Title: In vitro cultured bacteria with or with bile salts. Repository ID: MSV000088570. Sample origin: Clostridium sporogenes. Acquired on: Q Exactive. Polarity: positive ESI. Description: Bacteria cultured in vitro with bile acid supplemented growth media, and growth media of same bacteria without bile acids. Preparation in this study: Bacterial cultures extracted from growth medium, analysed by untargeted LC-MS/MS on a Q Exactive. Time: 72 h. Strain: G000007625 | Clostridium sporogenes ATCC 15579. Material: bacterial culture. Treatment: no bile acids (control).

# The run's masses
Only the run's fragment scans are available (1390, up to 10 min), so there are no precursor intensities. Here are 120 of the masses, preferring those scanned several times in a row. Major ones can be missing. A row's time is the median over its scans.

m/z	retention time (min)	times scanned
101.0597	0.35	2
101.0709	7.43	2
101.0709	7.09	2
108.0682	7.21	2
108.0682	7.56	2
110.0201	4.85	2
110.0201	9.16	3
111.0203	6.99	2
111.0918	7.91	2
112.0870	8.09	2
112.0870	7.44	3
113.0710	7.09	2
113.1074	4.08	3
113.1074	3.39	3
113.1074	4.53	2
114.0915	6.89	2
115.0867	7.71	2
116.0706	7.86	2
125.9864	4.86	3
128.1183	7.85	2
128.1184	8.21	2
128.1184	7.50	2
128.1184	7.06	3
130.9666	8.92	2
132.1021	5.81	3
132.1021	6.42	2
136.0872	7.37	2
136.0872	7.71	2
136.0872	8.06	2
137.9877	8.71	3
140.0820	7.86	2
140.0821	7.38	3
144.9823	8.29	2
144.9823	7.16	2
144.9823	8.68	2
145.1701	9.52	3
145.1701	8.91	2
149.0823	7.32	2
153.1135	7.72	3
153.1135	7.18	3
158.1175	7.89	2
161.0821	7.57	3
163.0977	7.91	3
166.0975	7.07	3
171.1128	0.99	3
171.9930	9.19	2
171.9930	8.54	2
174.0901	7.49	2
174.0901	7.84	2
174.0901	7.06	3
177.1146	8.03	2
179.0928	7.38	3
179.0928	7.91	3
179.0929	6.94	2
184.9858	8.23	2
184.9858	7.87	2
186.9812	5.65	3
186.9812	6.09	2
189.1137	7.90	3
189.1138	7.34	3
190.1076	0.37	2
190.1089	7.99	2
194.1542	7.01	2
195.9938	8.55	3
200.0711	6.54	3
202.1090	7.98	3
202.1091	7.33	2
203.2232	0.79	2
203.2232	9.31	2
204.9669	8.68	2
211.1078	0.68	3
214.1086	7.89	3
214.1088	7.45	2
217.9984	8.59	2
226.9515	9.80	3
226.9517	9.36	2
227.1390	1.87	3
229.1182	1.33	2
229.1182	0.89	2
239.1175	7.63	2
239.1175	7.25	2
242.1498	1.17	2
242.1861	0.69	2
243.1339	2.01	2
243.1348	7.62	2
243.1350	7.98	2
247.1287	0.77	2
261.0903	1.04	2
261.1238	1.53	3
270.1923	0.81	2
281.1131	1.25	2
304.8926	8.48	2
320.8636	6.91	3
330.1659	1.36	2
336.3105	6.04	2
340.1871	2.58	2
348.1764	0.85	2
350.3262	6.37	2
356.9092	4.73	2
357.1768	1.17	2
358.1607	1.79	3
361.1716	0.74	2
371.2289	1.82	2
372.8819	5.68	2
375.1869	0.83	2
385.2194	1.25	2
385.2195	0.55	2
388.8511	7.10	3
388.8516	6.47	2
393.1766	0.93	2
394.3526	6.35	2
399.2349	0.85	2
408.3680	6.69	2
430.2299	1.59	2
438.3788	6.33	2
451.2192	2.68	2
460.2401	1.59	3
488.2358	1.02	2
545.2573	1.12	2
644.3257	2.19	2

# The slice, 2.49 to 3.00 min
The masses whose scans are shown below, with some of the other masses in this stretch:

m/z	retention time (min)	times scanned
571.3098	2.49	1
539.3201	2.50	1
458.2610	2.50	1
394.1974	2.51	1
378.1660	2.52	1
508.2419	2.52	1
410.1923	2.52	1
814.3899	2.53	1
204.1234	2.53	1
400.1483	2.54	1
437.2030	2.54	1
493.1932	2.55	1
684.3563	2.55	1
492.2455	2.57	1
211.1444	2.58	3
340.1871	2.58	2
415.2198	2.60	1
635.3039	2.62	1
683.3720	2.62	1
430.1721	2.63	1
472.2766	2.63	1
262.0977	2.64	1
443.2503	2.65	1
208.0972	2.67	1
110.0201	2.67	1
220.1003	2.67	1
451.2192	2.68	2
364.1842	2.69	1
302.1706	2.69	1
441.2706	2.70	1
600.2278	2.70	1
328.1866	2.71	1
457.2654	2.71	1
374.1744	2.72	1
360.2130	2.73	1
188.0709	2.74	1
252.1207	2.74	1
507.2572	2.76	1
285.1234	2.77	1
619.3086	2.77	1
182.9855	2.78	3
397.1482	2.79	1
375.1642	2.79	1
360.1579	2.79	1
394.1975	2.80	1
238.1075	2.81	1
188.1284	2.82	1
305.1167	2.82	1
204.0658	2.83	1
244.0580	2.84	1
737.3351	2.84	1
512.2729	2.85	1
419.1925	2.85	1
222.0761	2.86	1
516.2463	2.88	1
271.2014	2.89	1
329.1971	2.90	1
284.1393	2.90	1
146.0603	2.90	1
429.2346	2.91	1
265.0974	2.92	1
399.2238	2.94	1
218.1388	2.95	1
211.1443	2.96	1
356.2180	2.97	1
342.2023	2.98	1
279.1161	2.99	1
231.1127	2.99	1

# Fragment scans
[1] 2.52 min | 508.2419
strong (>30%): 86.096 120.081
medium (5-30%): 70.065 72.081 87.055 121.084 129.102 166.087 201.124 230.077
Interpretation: Fragments with one fitting formula: 129.102 C6H13N2O+, 120.081 C8H10N+, 87.055 C3H7N2O+, 86.096 C5H12N+, 72.081 C4H10N+, 70.065 C4H8N+. Possible markers: 120.081 (phenylalanine immonium), 86.096 (leucine or isoleucine immonium), 70.065 (proline immonium).

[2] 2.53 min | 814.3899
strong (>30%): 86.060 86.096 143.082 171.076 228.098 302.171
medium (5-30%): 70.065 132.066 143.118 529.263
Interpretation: Fragments with one fitting formula: 171.076 C7H11N2O3+, 143.118 C7H15N2O+, 143.082 C6H11N2O2+, 132.066 C5H10NO3+, 86.096 C5H12N+, 86.060 C4H8NO+, 70.065 C4H8N+. Possible markers: 86.096 (leucine or isoleucine immonium), 70.065 (proline immonium).

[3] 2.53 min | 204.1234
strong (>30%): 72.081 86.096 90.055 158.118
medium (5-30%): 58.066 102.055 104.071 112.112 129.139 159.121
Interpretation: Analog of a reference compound (CCCC(NC(=O)CC)C(=O)O); mass difference +30.0106, +CH2O. Ion C9H18NO4+, neutral C9H17NO4. The link is tentative.
Annotated peaks: m/z 58.066 C3H8N+; m/z 72.081 C4H10N+; m/z 86.096 C5H12N+; m/z 90.055 C3H8NO2+; m/z 102.055 C4H8NO2+; m/z 104.071 C4H10NO2+; m/z 112.112 C7H14N+ (C2H4O4 lost); m/z 158.118 C8H16NO2+ (CH2O2 lost)

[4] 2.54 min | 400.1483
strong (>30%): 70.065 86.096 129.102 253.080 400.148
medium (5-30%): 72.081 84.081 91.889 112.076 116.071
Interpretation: C18H23N3NaO6+; most likely C18H23N3O6 as [M+Na]+. No structure assigned. This ion alone may not settle the call. Estimated probability 0.70.
Annotated peaks: m/z 70.065 C4H8N+; m/z 72.081 C4H10N+; m/z 84.081 C5H10N+; m/z 86.096 C5H12N+; m/z 112.076 C6H10NO+; m/z 116.071 C5H10NO2+; m/z 129.102 C6H13N2O+; m/z 253.080 C9H14N2NaO5+; m/z 400.148 C18H23N3NaO6+ precursor

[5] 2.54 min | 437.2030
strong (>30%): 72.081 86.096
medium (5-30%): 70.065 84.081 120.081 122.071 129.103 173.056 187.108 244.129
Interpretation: Tentative composition C18H30N4NaO7+. This ion alone may not settle the call. Estimated probability 0.76.
Annotated peaks: m/z 70.065 C4H8N+; m/z 72.081 C4H10N+; m/z 84.081 C5H10N+; m/z 86.096 C5H12N+; m/z 120.081 C8H10N+; m/z 122.071 C6H8N3+; m/z 129.103 C6H13N2O+; m/z 173.056 C6H9N2O4+; m/z 187.108 C8H15N2O3+; m/z 244.129 C10H18N3O4+

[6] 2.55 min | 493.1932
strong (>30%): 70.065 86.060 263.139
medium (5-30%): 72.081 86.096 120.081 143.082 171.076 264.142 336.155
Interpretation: Fragments with one fitting formula: 171.076 C7H11N2O3+, 143.082 C6H11N2O2+, 120.081 C8H10N+, 86.096 C5H12N+, 86.060 C4H8NO+, 72.081 C4H10N+, 70.065 C4H8N+. Possible markers: 120.081 (phenylalanine immonium), 86.096 (leucine or isoleucine immonium), 70.065 (proline immonium). Tentative formulas, best first: C22H29N4O9+, score 0.11.

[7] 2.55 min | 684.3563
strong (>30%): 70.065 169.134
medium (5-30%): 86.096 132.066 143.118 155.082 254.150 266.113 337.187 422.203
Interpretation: Fragments with one fitting formula: 169.134 C9H17N2O+, 155.082 C7H11N2O2+, 143.118 C7H15N2O+, 132.066 C5H10NO3+, 86.096 C5H12N+, 70.065 C4H8N+. Possible markers: 86.096 (leucine or isoleucine immonium), 70.065 (proline immonium).

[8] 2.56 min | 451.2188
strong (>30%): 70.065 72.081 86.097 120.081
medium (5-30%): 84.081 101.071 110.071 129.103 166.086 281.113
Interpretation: Tentative composition C21H31N4O7+. Estimated probability 0.59.
Annotated peaks: m/z 70.065 C4H8N+; m/z 72.081 C4H10N+; m/z 84.081 C5H10N+; m/z 86.097 C5H12N+; m/z 101.071 C4H9N2O+; m/z 110.071 C5H8N3+; m/z 120.081 C8H10N+; m/z 129.103 C6H13N2O+; m/z 166.086 C9H12NO2+; m/z 281.113 C13H17N2O5+

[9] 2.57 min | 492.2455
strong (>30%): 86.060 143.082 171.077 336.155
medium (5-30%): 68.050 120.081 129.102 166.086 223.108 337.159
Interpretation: C23H34N5O7+; most likely C23H33N5O7 as [M+H]+. No structure assigned. Estimated probability 0.97. Likely class: Carboxylic acids and derivatives.
Ranked candidates for C23H33N5O7 [M+H]+: CC(C)C(NC(=O)CN)C(=O)N1CC(O)CC1C(=O)NCC(=O)NC(Cc1ccccc1)C(=O)O (in silico), p=0.19; not listed, p=0.81
Annotated peaks: m/z 68.050 C4H6N+; m/z 86.060 C4H8NO+; m/z 120.081 C8H10N+; m/z 129.102 C6H13N2O+; m/z 143.082 C6H11N2O2+; m/z 166.086 C9H12NO2+; m/z 171.077 C7H11N2O3+; m/z 223.108 C11H15N2O3+; m/z 336.155 C16H22N3O5+

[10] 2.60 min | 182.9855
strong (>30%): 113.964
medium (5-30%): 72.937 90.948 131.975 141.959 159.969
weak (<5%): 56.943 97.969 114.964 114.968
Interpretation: Likely inorganic or metal-containing ion. Estimated probability 0.80.

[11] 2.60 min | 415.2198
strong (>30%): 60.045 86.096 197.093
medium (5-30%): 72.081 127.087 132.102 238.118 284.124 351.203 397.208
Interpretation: C18H31N4O7+; most likely C18H30N4O7 as [M+H]+. No structure assigned. Estimated probability 0.91.
Annotated peaks: m/z 60.045 C2H6NO+; m/z 72.081 C4H10N+; m/z 86.096 C5H12N+; m/z 127.087 C6H11N2O+; m/z 132.102 C6H14NO2+; m/z 197.093 C9H13N2O3+; m/z 238.118 C11H16N3O3+; m/z 284.124 C12H18N3O5+; m/z 351.203 C17H27N4O4+ (CH2O2 + H2O lost); m/z 397.208 C18H29N4O6+ (H2O lost)

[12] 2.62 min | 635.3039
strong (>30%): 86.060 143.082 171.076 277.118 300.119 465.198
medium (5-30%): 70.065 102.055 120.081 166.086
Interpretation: C29H43N6O10+; most likely C29H42N6O10 as [M+H]+. No structure assigned. Estimated probability 0.98. Likely class: Carboxylic acids and derivatives.
Ranked candidates for C29H42N6O10 [M+H]+: CCC(C)C(NC(=O)CN)C(=O)N1CC(O)CC1C(=O)NCC(=O)NC(CCC(=O)O)C(=O)NC(Cc1ccccc1)C(=O)O (in silico), p=0.13; CC(C)CC(NC(=O)CN)C(=O)N1CC(O)CC1C(=O)NCC(=O)NC(CCC(=O)O)C(=O)NC(Cc1ccccc1)C(=O)O (in silico), p=0.06; not listed, p=0.81
Annotated peaks: m/z 70.065 C4H8N+; m/z 86.060 C4H8NO+; m/z 102.055 C4H8NO2+; m/z 120.081 C8H10N+; m/z 143.082 C6H11N2O2+; m/z 166.086 C9H12NO2+; m/z 171.076 C7H11N2O3+; m/z 277.118 C14H17N2O4+; m/z 300.119 C12H18N3O6+; m/z 465.198 C21H29N4O8+

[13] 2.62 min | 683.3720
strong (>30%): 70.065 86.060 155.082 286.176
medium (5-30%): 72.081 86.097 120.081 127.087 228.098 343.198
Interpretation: Tentative composition C30H51N8O10+. This ion alone may not settle the call. Estimated probability 0.69.
Annotated peaks: m/z 70.065 C4H8N+; m/z 72.081 C4H10N+; m/z 86.060 C4H8NO+; m/z 86.097 C5H12N+; m/z 120.081 C8H10N+; m/z 127.087 C6H11N2O+; m/z 155.082 C7H11N2O2+; m/z 228.098 C9H14N3O4+; m/z 286.176 C13H24N3O4+

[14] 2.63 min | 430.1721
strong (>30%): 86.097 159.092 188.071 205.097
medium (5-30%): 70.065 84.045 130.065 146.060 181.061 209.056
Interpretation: [M+H]+ of C20H23N5O6; a weak lead is NC(=O)CC(NC(=O)C1CCC(=O)N1)C(=O)NC(Cc1c[nH]c2ccccc12)C(=O)O or something close to it. Estimated probability 0.51.
Ranked candidates: NC(=O)CC(NC(=O)C1CCC(=O)N1)C(=O)NC(Cc1c[nH]c2ccccc12)C(=O)O as [M+H]+, p=0.32; NC(=O)CC(NC(=O)C(N)CCC(=O)O)C(=O)NC(Cc1c[nH]c2ccccc12)C(=O)O as [M+H-H2O]+, p=0.11; NC(=O)CC(NC(=O)C1NCCC1=O)C(=O)NC(Cc1c[nH]c2ccccc12)C(=O)O as [M+H]+, p=0.04; not listed, p=0.53
Annotated peaks: m/z 70.065 C4H8N+; m/z 84.045 C4H6NO+; m/z 86.097 C5H12N+; m/z 130.065 C9H8N+; m/z 146.060 C9H8NO+; m/z 159.092 C10H11N2+; m/z 181.061 C8H9N2O3+; m/z 188.071 C11H10NO2+; m/z 205.097 C11H13N2O2+; m/z 209.056 C9H9N2O4+

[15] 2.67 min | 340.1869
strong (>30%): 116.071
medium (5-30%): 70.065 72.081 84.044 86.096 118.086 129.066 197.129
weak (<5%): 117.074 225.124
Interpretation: [M+H]+ of C16H25N3O5; a weak lead is CCC(C)C(NC(=O)C1CCC(=O)N1)C(=O)N1CCCC1C(=O)O or something close to it. Estimated probability 0.59.
Annotated peaks: m/z 70.065 C4H8N+; m/z 72.081 C4H10N+; m/z 84.044 C4H6NO+; m/z 86.096 C5H12N+; m/z 116.071 C5H10NO2+; m/z 118.086 C5H12NO2+; m/z 129.066 C5H9N2O2+; m/z 197.129 C10H17N2O2+

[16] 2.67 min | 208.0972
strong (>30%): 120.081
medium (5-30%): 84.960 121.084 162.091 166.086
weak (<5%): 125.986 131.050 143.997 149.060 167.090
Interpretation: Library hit: N-acetylphenylalanine; C11H13NO3; [M+H]+; CC(=O)NC(Cc1ccccc1)C(=O)O. Compound class: Carboxylic acids and derivatives.
Annotated peaks: m/z 120.081 C8H10N+ phenylalanine immonium; m/z 131.050 C9H7O+ (C2H7NO2 lost); m/z 149.060 C9H9O2+ (piece *C(Cc1ccccc1)C(=O)O); m/z 162.091 C10H12NO+ (CH2O2 lost); m/z 166.086 C9H12NO2+ (C2H2O lost)

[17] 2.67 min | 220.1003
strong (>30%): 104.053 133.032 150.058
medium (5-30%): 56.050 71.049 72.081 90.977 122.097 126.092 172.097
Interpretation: Level 2: Met-C4:0 | C9H17NO3S | [M+H]+ | CCCC(=O)NC(CCSC)C(=O)O.
Annotated peaks: m/z 56.050 C3H6N+; m/z 71.049 C4H7O+ (piece *C(=O)CCC); m/z 104.053 C4H10NS+; m/z 126.092 C7H12NO+ (C2H6O2S lost); m/z 133.032 C5H9O2S+ (piece *C(CCSC)C(=O)O); m/z 150.058 C5H12NO2S+ (piece *NC(CCSC)C(=O)O); m/z 172.097 C8H14NO3+ (CH4S lost)

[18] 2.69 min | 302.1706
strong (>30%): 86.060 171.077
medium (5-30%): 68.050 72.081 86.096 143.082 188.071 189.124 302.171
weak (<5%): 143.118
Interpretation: C13H24N3O5+; most likely C13H23N3O5 as [M+H]+. No structure assigned. Estimated probability 0.97. Likely class: Carboxylic acids and derivatives.
Ranked candidates for C13H23N3O5 [M+H]+: CC(C)CC(NC(=O)CNC(=O)C1CC(O)CN1)C(=O)O (in silico), p=0.10; CCC(C)C(NC(=O)CNC(=O)C1CC(O)CN1)C(=O)O (in silico), p=0.06; not listed, p=0.84
Annotated peaks: m/z 68.050 C4H6N+; m/z 72.081 C4H10N+; m/z 86.060 C4H8NO+; m/z 86.096 C5H12N+; m/z 143.082 C6H11N2O2+; m/z 143.118 C7H15N2O+; m/z 171.077 C7H11N2O3+; m/z 188.071 C11H10NO2+; m/z 189.124 C8H17N2O3+; m/z 302.171 C13H24N3O5+ precursor

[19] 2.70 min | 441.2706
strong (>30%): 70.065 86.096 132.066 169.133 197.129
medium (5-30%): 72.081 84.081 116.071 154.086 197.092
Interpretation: Tentative composition C21H37N4O6+. Estimated probability 0.64.
Ranked candidates for C21H36N4O6 [M+H]+: CC(C)CC(NC(=O)C(NC(=O)C1CCCN1)C(C)C)C(=O)N1CC(O)CC1C(=O)O (in silico), p=0.11; not listed, p=0.89
Annotated peaks: m/z 70.065 C4H8N+; m/z 72.081 C4H10N+; m/z 84.081 C5H10N+; m/z 86.096 C5H12N+; m/z 116.071 C5H10NO2+; m/z 132.066 C5H10NO3+; m/z 154.086 C8H12NO2+; m/z 169.133 C9H17N2O+; m/z 197.092 C9H13N2O3+; m/z 197.129 C10H17N2O2+

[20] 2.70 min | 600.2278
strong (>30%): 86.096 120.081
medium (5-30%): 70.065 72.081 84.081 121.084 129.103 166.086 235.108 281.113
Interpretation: Fragments with one fitting formula: 129.103 C6H13N2O+, 120.081 C8H10N+, 86.096 C5H12N+, 84.081 C5H10N+, 72.081 C4H10N+, 70.065 C4H8N+. Possible markers: 120.081 (phenylalanine immonium), 86.096 (leucine or isoleucine immonium), 70.065 (proline immonium).

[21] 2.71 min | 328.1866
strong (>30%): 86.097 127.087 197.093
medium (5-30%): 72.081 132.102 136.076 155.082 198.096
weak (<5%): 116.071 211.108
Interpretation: C15H26N3O5+; most likely C15H25N3O5 as [M+H]+. No structure assigned. Estimated probability 0.86.
Ranked candidates for C15H25N3O5 [M+H]+: CCC(C)C(NC(=O)CC1N=C(O)C(C(C)C)N=C1O)C(=O)O (in silico), p=0.08; CC(C)CC(NC(=O)CC1N=C(O)C(C(C)C)N=C1O)C(=O)O (in silico), p=0.06; not listed, p=0.86
Annotated peaks: m/z 72.081 C4H10N+; m/z 86.097 C5H12N+; m/z 116.071 C5H10NO2+; m/z 127.087 C6H11N2O+; m/z 132.102 C6H14NO2+; m/z 136.076 C8H10NO+; m/z 155.082 C7H11N2O2+; m/z 197.093 C9H13N2O3+; m/z 211.108 C10H15N2O3+

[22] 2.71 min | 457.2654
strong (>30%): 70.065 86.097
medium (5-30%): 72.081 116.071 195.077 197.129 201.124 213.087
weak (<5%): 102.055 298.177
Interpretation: C21H37N4O7+; most likely C21H36N4O7 as [M+H]+. No structure assigned. Estimated probability 0.93.
Annotated peaks: m/z 70.065 C4H8N+; m/z 72.081 C4H10N+; m/z 86.097 C5H12N+; m/z 102.055 C4H8NO2+; m/z 116.071 C5H10NO2+; m/z 195.077 C9H11N2O3+; m/z 197.129 C10H17N2O2+; m/z 201.124 C9H17N2O3+; m/z 213.087 C9H13N2O4+; m/z 298.177 C14H24N3O4+

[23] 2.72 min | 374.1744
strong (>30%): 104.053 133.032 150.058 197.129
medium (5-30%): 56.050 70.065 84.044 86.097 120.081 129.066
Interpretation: Composition C16H28N3O5S+; not identified further. Estimated probability 0.97.
Annotated peaks: m/z 56.050 C3H6N+; m/z 70.065 C4H8N+; m/z 84.044 C4H6NO+; m/z 86.097 C5H12N+; m/z 104.053 C4H10NS+; m/z 120.081 C8H10N+; m/z 129.066 C5H9N2O2+; m/z 133.032 C5H9O2S+; m/z 150.058 C5H12NO2S+; m/z 197.129 C10H17N2O2+

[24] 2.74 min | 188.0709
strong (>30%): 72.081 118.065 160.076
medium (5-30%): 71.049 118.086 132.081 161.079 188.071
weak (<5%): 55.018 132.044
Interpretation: Composition C11H10NO2+; not identified further. Estimated probability 1.00.
Annotated peaks: m/z 118.065 C8H8N+ (C3H2O2 lost); m/z 132.081 C9H10N+ (C2O2 lost); m/z 160.076 C10H10NO+ (CO lost); m/z 188.071 C11H10NO2+ precursor

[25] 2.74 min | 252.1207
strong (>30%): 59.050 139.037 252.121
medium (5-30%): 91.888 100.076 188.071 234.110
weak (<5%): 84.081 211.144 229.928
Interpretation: C11H19NNaO4+; most likely C11H19NO4 as [M+Na]+. No structure assigned. Estimated probability 0.94. Likely class: Carboxylic acids and derivatives.
Annotated peaks: m/z 59.050 C3H7O+; m/z 84.081 C5H10N+; m/z 100.076 C5H10NO+; m/z 139.037 C5H8NaO3+; m/z 234.110 C11H17NNaO3+ (H2O lost); m/z 252.121 C11H19NNaO4+ precursor

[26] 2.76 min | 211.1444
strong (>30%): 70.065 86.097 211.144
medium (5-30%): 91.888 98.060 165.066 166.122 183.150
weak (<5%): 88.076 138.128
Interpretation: Level 3: C11H18N2O2 | [M+H]+ | Cyclo(proline-leucine) or isomer | CC(C)CC1N=C(O)C2CCCN2C1=O. Compound class: Organic acids and derivatives > Carboxylic acids and derivatives.
Annotated peaks: m/z 70.065 C4H8N+; m/z 86.097 C5H12N+; m/z 98.060 C5H8NO+; m/z 138.128 C9H16N+ (C2H3NO2 lost); m/z 183.150 C10H19N2O+ (CO lost); m/z 211.144 C11H19N2O2+ precursor

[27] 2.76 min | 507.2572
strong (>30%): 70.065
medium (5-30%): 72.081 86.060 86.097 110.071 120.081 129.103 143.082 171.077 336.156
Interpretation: Fragments with one fitting formula: 171.077 C7H11N2O3+, 143.082 C6H11N2O2+, 129.103 C6H13N2O+, 120.081 C8H10N+, 110.071 C5H8N3+, 86.097 C5H12N+, 86.060 C4H8NO+, 72.081 C4H10N+, 70.065 C4H8N+. Possible markers: 120.081 (phenylalanine immonium), 86.097 (leucine or isoleucine immonium), 70.065 (proline immonium).

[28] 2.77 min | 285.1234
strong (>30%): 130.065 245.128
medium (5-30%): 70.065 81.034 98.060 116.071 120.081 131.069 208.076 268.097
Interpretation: C16H17N2O3+; most likely C16H16N2O3 as [M+H]+. No structure assigned. Estimated probability 0.90.
Annotated peaks: m/z 70.065 C4H8N+; m/z 81.034 C5H5O+; m/z 98.060 C5H8NO+; m/z 116.071 C5H10NO2+; m/z 120.081 C8H10N+; m/z 130.065 C9H8N+; m/z 208.076 C14H10NO+ (C2H7NO2 lost); m/z 268.097 C16H14NO3+ (NH3 lost)

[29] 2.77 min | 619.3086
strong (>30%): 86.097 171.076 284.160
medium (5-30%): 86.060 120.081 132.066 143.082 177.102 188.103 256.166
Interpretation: C29H43N6O9+; most likely C29H42N6O9 as [M+H]+. No structure assigned. Estimated probability 0.99. Likely class: Carboxylic acids and derivatives.
Ranked candidates for C29H42N6O9 [M+H]+: CC(C)CC(NC(=O)CNC(=O)C1CC(O)CN1C(=O)C(Cc1ccccc1)NC(=O)CN)C(=O)N1CC(O)CC1C(=O)O (in silico), p=0.12; CCC(C)C(NC(=O)CNC(=O)C1CC(O)CN1C(=O)C(Cc1ccccc1)NC(=O)CN)C(=O)N1CC(O)CC1C(=O)O (in silico), p=0.03; not listed, p=0.85
Annotated peaks: m/z 86.060 C4H8NO+; m/z 86.097 C5H12N+; m/z 120.081 C8H10N+; m/z 132.066 C5H10NO3+; m/z 143.082 C6H11N2O2+; m/z 171.076 C7H11N2O3+; m/z 177.102 C10H13N2O+; m/z 188.103 C7H14N3O3+; m/z 256.166 C12H22N3O3+; m/z 284.160 C13H22N3O4+

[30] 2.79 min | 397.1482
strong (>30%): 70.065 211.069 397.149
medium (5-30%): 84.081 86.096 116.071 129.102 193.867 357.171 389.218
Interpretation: C18H22N4NaO5+; most likely C18H22N4O5 as [M+Na]+. No structure assigned. This ion alone may not settle the call. Estimated probability 0.87.
Annotated peaks: m/z 70.065 C4H8N+; m/z 84.081 C5H10N+; m/z 86.096 C5H12N+; m/z 116.071 C5H10NO2+; m/z 129.102 C6H13N2O+; m/z 211.069 C7H12N2NaO4+; m/z 397.149 C18H22N4NaO5+ precursor

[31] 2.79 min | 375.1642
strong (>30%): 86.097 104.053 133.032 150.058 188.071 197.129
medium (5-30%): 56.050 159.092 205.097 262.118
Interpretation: Fragments with one fitting formula: 159.092 C10H11N2+, 86.097 C5H12N+, 56.050 C3H6N+. Possible markers: 159.092 (tryptophan immonium), 86.097 (leucine or isoleucine immonium).

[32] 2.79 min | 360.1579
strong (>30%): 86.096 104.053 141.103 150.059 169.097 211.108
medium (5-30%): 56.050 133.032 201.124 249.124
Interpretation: Fragments with one fitting formula: 141.103 C7H13N2O+, 86.096 C5H12N+, 56.050 C3H6N+. Possible markers: 86.096 (leucine or isoleucine immonium).

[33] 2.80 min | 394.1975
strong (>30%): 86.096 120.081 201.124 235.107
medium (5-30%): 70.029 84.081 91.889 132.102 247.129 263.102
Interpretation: [M+H]+ of C19H27N3O6; a weak lead is Leu-Asp-Phe, CC(C)CC(N)C(=O)NC(CC(=O)O)C(=O)NC(Cc1ccccc1)C(=O)O or something close to it. Estimated probability 0.52.
Annotated peaks: m/z 70.029 C3H4NO+; m/z 84.081 C5H10N+; m/z 86.096 C5H12N+; m/z 120.081 C8H10N+; m/z 132.102 C6H14NO2+; m/z 201.124 C9H17N2O3+; m/z 235.107 C12H15N2O3+; m/z 247.129 C10H19N2O5+; m/z 263.102 C13H15N2O4+

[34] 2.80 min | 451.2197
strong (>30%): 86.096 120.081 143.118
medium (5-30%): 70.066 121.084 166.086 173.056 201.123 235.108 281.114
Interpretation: Tentative composition C21H31N4O7+. This ion alone may not settle the call. Estimated probability 0.61.
Annotated peaks: m/z 70.066 C4H8N+; m/z 86.096 C5H12N+; m/z 120.081 C8H10N+; m/z 143.118 C7H15N2O+; m/z 166.086 C9H12NO2+; m/z 173.056 C6H9N2O4+; m/z 201.123 C9H17N2O3+; m/z 235.108 C12H15N2O3+; m/z 281.114 C13H17N2O5+

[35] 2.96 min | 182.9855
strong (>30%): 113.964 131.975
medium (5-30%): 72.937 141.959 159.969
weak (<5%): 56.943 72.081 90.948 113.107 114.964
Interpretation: Likely inorganic or metal-containing ion. Estimated probability 0.80.

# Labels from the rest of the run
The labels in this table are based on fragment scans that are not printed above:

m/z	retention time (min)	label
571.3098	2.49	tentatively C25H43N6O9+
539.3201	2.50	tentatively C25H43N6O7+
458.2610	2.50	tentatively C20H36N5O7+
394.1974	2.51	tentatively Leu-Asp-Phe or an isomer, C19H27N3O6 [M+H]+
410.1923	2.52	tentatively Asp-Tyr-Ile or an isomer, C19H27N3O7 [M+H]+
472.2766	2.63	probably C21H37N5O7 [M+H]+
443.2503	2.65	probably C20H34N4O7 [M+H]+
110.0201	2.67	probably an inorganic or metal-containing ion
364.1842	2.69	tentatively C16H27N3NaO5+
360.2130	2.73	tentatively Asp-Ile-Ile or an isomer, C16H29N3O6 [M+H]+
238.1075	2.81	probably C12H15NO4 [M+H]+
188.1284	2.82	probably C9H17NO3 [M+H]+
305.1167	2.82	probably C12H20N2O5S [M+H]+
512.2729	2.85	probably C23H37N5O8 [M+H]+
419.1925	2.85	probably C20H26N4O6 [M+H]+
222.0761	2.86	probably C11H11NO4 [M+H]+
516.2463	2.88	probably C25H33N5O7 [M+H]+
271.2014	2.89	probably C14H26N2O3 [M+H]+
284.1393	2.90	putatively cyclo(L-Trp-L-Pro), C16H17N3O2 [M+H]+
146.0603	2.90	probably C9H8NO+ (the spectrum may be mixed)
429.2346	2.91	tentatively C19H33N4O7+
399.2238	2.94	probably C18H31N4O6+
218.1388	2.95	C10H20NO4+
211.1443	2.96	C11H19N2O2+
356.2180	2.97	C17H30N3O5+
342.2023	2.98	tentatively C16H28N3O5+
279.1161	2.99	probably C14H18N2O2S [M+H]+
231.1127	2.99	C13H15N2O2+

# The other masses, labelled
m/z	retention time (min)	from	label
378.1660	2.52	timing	probably [M+H]+ of the molecule that gives 400.1483 (C18H23N3O6)
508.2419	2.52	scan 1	not assigned
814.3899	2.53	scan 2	not assigned
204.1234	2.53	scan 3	C9H18NO4+
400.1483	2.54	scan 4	probably C18H23N3O6 [M+Na]+
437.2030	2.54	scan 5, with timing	probably [M+Na]+ of the molecule that gives 415.2198 (C18H30N4O7)
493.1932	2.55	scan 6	not assigned
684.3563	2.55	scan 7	not assigned
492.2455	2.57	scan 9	probably C23H33N5O7 [M+H]+
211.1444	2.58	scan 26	tentatively Cyclo(proline-leucine) or an isomer, C11H18N2O2 [M+H]+
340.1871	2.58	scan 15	tentatively CCC(C)C(NC(=O)C1CCC(=O)N1)C(=O)N1CCCC1C(=O)O or an isomer, C16H25N3O5 [M+H]+
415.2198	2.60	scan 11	probably C18H30N4O7 [M+H]+
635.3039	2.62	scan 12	probably C29H42N6O10 [M+H]+
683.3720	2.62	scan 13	tentatively C30H51N8O10+
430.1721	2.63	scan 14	tentatively NC(=O)CC(NC(=O)C1CCC(=O)N1)C(=O)NC(Cc1c[nH]c2ccccc12)C(=O)O or an isomer, C20H23N5O6 [M+H]+
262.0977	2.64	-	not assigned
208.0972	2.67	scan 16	putatively N-acetylphenylalanine, C11H13NO3 [M+H]+
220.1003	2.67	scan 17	putatively Met-C4:0, C9H17NO3S [M+H]+
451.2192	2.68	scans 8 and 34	tentatively C21H31N4O7+
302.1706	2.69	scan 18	probably C13H23N3O5 [M+H]+
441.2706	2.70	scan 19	tentatively C21H37N4O6+
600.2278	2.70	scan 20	not assigned
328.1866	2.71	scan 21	probably C15H25N3O5 [M+H]+
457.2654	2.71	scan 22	probably C21H36N4O7 [M+H]+
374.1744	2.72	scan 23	C16H28N3O5S+
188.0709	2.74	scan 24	C11H10NO2+
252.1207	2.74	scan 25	probably C11H19NO4 [M+Na]+
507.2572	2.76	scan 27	not assigned
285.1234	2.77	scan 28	probably C16H16N2O3 [M+H]+
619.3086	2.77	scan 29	probably C29H42N6O9 [M+H]+
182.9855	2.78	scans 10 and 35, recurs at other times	probably an inorganic or metal-containing ion (perhaps background, or a peak's tail)
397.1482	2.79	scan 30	probably C18H22N4O5 [M+Na]+
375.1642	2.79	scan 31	not assigned
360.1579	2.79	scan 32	not assigned
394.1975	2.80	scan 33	tentatively Leu-Asp-Phe or an isomer, C19H27N3O6 [M+H]+
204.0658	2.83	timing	probably [M+H-H2O]+ of the molecule that gives 222.0761 (C11H11NO4)
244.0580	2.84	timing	probably [M+Na]+ of the molecule that gives 222.0761 (C11H11NO4)
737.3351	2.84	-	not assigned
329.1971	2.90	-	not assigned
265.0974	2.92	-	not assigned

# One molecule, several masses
- At 2.54 min, 2 masses probably come from one molecule, C18H23N3O6: 400.1483 [M+Na]+ and 378.1660 [M+H]+.
- At 2.60 min, 2 masses probably come from one molecule, C18H30N4O7: 415.2198 [M+H]+ and 437.2030 [M+Na]+.
- At 2.86 min, 3 masses probably come from one molecule, C11H11NO4: 222.0761 [M+H]+, 244.0580 [M+Na]+ and 204.0658 [M+H-H2O]+.